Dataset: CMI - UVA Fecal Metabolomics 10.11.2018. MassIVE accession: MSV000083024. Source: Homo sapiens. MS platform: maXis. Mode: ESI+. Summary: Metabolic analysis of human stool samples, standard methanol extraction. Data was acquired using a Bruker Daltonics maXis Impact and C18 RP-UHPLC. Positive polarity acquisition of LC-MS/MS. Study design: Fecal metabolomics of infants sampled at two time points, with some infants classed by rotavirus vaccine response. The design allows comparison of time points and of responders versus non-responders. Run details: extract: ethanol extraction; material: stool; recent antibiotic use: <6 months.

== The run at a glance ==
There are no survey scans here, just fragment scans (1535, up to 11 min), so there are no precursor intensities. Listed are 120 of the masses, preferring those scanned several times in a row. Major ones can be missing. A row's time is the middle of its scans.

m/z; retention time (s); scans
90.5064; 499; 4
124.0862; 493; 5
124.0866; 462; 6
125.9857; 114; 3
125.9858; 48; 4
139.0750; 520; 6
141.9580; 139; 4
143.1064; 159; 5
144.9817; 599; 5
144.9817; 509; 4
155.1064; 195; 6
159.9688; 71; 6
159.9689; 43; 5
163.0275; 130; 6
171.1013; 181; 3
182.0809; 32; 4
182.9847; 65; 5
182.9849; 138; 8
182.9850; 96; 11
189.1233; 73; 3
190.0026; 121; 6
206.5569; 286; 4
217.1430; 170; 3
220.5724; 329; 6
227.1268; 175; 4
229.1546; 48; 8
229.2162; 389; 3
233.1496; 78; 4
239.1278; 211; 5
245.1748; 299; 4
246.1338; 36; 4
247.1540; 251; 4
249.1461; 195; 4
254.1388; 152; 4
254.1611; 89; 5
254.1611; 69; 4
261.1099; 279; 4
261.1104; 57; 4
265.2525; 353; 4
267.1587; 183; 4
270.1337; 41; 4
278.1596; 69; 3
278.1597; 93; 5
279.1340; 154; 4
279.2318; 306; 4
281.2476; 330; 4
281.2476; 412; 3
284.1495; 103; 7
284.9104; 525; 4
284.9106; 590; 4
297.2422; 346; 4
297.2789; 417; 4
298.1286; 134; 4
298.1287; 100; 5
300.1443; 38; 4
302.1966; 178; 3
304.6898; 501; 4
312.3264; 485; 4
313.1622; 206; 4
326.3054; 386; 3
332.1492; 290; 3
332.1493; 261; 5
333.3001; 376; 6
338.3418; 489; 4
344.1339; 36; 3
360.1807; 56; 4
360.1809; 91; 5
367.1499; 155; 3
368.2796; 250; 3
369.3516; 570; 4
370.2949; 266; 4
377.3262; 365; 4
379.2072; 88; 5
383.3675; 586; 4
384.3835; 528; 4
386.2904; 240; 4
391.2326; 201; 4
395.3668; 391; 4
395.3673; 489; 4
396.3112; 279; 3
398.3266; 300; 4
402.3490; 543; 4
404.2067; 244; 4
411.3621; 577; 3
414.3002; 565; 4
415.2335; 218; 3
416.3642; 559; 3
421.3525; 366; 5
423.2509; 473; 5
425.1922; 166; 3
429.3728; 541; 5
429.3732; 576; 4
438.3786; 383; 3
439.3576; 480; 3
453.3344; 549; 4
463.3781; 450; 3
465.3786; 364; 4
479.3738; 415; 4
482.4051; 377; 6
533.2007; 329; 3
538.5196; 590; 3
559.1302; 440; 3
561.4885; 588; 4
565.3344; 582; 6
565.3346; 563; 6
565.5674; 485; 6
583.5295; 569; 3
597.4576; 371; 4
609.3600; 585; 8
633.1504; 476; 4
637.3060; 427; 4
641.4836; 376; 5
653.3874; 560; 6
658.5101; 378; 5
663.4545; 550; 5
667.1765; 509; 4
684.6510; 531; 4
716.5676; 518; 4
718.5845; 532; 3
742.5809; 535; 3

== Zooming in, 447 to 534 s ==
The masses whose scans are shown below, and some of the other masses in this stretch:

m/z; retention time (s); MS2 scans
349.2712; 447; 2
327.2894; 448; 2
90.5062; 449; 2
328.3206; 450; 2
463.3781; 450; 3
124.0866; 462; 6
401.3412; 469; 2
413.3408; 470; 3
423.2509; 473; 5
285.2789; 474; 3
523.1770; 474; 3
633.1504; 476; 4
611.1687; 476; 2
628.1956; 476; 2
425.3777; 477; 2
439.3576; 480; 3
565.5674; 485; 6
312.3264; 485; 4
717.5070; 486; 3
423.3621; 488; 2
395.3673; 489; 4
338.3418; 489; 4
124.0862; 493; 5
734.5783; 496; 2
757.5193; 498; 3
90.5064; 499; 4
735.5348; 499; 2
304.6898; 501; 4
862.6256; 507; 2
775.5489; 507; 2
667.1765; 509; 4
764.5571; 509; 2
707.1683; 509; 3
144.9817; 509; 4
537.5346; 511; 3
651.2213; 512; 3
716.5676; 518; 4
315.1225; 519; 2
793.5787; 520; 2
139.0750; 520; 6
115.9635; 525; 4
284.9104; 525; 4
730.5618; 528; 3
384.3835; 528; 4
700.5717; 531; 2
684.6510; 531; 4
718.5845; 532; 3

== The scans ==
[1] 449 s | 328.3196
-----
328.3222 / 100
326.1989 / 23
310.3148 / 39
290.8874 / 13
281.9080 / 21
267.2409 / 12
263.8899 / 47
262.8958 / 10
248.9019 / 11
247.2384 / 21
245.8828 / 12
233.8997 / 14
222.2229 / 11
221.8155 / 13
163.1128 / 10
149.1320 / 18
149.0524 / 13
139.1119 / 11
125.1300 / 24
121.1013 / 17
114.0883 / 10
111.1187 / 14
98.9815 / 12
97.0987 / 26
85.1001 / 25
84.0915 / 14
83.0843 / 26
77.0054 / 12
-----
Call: By mass alone: 121.1013 C9H13+.

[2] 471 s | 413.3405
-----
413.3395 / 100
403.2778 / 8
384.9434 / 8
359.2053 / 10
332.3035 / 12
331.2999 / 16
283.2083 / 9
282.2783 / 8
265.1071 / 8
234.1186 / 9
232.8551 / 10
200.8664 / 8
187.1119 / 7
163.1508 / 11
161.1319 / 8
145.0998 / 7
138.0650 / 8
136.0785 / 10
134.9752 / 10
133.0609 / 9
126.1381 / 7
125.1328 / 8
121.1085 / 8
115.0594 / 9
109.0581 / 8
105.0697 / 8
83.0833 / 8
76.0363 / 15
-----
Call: Ion formula probably C28H45O2+.

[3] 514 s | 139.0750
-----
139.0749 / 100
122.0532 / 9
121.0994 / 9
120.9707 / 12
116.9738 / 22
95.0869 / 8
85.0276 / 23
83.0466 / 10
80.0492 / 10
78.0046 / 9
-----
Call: Ion formula C8H11O2+; adduct and structure open. A better scan would help confirm this.

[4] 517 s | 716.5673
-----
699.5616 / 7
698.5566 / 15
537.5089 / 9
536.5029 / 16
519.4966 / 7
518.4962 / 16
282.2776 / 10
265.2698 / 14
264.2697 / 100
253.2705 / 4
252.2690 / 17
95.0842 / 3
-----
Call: Ion formula C40H78NO9+; adduct and structure open. A better scan would help confirm this.

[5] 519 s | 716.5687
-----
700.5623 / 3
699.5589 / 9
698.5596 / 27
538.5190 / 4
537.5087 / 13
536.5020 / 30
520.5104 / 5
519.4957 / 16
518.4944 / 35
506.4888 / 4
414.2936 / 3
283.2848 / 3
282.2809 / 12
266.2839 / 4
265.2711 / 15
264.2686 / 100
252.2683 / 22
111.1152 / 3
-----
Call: C40H78NO9+; most likely C40H77NO9 as [M+H]+. No structure assigned. Class: Sphingolipids. A better scan would help confirm this.
Fragment ions: 252.2683 = C17H34N+; 264.2686 = C18H34N+; 266.2839 = C18H36N+; 536.5020 = C34H66NO3+

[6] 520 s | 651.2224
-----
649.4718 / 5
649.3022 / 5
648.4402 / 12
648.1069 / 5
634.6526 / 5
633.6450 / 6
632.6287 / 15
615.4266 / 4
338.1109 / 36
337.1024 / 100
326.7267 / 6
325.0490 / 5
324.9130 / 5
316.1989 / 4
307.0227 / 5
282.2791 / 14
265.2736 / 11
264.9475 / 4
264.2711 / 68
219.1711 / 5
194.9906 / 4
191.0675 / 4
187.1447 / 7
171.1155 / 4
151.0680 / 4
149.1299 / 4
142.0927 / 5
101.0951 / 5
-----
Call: Ion formula probably C36H36NaO10+. A better scan would help confirm this.
Fragment ions: 101.0951 = C6H13O+; 171.1155 = C13H15+; 191.0675 = C9H12NaO3+; 219.1711 = C13H24NaO+; 337.1024 = C18H18NaO5+; 338.1109 = C18H19NaO5+•

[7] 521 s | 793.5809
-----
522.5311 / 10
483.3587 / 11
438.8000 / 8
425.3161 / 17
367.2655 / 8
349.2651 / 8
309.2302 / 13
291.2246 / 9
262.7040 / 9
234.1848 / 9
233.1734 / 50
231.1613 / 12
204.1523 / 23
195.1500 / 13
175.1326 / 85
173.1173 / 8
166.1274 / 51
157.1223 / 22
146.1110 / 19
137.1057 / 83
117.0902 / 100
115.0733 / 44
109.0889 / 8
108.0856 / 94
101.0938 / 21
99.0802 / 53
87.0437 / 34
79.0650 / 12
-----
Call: By mass alone: 173.1173 C9H17O3+, 157.1223 C9H17O2+, 99.0802 C6H11O+, 87.0437 C4H7O2+.

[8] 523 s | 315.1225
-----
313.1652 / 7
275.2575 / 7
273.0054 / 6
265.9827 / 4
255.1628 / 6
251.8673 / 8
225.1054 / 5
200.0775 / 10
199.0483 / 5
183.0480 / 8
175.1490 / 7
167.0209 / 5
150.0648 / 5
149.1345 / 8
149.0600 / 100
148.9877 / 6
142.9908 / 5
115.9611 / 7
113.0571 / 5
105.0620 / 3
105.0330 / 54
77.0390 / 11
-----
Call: [M+H]+ of C18H18O5; best candidate, uncertain: Diethylene glycol dibenzoate, O=C(OCCOCCOC(=O)c1ccccc1)c1ccccc1. A better scan would help confirm this.
Fragment ions: 77.0390 = C6H5+; 105.0330 = C7H5O+; 149.0600 = C9H9O2+
Possible structures for C18H18O5 [M+H]+ (probability): Diethylene glycol dibenzoate, O=C(OCCOCCOC(=O)c1ccccc1)c1ccccc1, p=0.63; 2-[2-(2-benzoyloxyethoxy)ethyl]benzoic acid, O=C(OCCOCCc1ccccc1C(=O)O)c1ccccc1, p=0.06; none of these, p=0.31

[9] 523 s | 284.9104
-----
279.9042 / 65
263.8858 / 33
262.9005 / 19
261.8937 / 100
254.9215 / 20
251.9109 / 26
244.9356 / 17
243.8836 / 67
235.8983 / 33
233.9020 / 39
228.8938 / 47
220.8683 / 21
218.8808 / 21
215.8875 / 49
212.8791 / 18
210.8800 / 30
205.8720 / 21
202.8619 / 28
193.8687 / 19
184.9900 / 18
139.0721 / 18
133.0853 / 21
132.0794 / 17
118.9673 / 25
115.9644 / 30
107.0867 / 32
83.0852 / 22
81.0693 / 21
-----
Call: Likely inorganic or metal-containing ion.

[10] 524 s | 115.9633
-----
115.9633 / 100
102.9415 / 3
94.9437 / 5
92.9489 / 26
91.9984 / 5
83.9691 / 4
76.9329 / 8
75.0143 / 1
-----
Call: Likely inorganic or metal-containing ion. A better scan would help confirm this.

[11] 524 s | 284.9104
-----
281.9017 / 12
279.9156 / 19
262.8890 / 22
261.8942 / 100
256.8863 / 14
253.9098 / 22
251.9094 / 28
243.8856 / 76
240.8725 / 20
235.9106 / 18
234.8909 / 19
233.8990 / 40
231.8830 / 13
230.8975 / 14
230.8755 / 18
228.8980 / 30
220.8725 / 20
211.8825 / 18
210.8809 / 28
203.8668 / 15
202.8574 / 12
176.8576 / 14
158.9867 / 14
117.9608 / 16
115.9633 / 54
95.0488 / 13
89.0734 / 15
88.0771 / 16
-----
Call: Likely inorganic or metal-containing ion.

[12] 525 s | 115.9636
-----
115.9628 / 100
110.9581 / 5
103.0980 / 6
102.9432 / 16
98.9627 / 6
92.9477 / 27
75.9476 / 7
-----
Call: Likely inorganic or metal-containing ion.

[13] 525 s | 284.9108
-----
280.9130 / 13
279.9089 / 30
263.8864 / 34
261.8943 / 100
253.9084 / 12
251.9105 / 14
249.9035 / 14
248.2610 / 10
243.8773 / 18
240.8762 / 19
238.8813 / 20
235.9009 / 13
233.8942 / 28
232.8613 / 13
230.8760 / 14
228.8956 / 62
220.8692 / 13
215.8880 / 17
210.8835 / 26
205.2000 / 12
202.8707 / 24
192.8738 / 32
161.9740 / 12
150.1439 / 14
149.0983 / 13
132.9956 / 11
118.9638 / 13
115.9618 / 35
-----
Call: Likely inorganic or metal-containing ion.

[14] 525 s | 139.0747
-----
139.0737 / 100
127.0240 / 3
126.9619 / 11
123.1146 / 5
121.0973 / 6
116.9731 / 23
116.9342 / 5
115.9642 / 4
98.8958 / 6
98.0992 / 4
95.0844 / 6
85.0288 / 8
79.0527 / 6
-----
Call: Ion formula probably C8H11O2+. A better scan would help confirm this.

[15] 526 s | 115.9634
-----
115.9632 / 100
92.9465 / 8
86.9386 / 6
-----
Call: Likely inorganic or metal-containing ion. A better scan would help confirm this.

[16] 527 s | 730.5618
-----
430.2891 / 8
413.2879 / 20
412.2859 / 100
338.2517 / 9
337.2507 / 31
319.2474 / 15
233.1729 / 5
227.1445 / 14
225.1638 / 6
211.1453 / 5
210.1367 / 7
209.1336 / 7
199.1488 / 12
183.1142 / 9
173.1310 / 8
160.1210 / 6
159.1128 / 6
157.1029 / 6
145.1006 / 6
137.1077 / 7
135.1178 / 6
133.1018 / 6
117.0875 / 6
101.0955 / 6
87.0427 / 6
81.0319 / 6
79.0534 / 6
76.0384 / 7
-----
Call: By mass alone: 159.1128 C7H15N2O2+, 145.1006 C11H13+, 101.0955 C6H13O+.

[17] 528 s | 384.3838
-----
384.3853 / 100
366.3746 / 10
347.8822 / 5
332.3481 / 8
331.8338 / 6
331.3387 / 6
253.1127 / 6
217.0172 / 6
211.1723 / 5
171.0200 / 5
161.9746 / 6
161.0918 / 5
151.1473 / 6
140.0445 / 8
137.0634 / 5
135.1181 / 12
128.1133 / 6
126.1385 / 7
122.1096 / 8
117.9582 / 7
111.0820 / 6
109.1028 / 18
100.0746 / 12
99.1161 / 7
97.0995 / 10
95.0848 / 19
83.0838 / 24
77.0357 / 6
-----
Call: By mass alone: 161.0918 C6H13N2O3+, 151.1473 C11H19+, 140.0445 C5H6N3O2+, 99.1161 C7H15+, 95.0848 C7H11+.

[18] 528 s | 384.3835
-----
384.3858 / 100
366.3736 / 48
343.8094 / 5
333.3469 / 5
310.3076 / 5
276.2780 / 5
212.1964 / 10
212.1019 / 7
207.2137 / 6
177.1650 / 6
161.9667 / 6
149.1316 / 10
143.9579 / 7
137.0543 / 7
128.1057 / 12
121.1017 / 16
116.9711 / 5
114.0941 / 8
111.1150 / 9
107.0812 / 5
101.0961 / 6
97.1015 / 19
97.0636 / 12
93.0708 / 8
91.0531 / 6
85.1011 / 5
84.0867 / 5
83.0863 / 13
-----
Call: By mass alone: 149.1316 C11H17+, 107.0812 C3H11N2O2+, 101.0961 C6H13O+, 97.1015 C7H13+, 85.1011 C6H13+.

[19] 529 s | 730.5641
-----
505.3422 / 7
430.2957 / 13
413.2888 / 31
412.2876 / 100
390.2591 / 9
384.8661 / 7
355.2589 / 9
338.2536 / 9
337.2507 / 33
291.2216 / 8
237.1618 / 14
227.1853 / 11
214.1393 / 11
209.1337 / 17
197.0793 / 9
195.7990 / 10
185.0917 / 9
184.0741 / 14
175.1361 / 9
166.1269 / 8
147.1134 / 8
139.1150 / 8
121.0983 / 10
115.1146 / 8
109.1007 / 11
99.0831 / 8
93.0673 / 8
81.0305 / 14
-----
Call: By mass alone: 109.1007 C8H13+.

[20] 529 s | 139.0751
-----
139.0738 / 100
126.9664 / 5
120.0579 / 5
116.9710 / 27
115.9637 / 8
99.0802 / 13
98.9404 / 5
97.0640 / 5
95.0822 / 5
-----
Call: C8H11O2+; most likely C8H10O2 as [M+H]+. No structure assigned.

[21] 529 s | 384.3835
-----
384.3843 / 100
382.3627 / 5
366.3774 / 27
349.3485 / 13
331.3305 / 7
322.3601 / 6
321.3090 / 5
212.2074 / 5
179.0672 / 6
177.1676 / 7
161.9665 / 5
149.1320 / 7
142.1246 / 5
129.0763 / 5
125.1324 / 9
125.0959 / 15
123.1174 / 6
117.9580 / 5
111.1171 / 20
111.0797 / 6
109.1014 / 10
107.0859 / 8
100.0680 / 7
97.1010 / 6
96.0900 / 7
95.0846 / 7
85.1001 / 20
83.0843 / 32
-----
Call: Ion formula probably C24H50NO2+. Possibly formed in the source.

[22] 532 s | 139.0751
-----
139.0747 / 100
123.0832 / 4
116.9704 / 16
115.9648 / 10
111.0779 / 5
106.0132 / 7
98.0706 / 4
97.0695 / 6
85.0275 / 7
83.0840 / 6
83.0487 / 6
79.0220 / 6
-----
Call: Ion formula probably C8H11O2+. A better scan would help confirm this.

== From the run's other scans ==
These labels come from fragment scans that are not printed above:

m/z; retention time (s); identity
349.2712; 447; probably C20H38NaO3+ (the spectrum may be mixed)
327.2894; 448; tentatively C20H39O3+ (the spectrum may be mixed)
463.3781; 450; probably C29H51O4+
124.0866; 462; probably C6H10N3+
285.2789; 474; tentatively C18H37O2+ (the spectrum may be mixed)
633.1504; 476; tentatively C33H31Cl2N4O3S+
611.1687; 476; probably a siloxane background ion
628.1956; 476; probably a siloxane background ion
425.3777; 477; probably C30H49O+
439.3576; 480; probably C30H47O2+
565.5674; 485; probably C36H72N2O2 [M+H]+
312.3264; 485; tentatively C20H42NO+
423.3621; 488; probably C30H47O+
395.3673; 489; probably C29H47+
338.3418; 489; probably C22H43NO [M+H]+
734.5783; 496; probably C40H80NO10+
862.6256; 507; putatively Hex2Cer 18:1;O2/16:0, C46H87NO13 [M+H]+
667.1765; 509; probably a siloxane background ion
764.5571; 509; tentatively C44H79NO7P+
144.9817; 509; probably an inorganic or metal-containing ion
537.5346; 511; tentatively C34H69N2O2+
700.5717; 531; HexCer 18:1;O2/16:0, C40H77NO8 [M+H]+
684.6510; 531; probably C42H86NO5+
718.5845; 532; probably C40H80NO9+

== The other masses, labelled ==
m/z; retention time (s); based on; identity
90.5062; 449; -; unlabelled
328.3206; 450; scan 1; unlabelled
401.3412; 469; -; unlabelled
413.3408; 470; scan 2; tentatively C28H45O2+
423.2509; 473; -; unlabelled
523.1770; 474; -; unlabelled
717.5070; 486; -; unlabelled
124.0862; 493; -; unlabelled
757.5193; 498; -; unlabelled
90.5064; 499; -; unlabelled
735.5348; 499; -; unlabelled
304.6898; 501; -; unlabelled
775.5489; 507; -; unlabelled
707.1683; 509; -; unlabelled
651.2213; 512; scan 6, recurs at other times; tentatively C36H36NaO10+ (perhaps background, or a peak's tail)
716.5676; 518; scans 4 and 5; probably C40H77NO9 [M+H]+
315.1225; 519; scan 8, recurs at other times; tentatively Diethylene glycol dibenzoate, C18H18O5 [M+H]+, usually a lab contaminant (perhaps background, or a peak's tail)
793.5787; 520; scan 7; unlabelled
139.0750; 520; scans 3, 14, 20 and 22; probably C8H10O2 [M+H]+
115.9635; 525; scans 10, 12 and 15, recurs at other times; probably an inorganic or metal-containing ion (perhaps background, or a peak's tail)
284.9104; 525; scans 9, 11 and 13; probably an inorganic or metal-containing ion
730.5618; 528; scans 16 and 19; unlabelled
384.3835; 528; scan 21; tentatively C24H50NO2+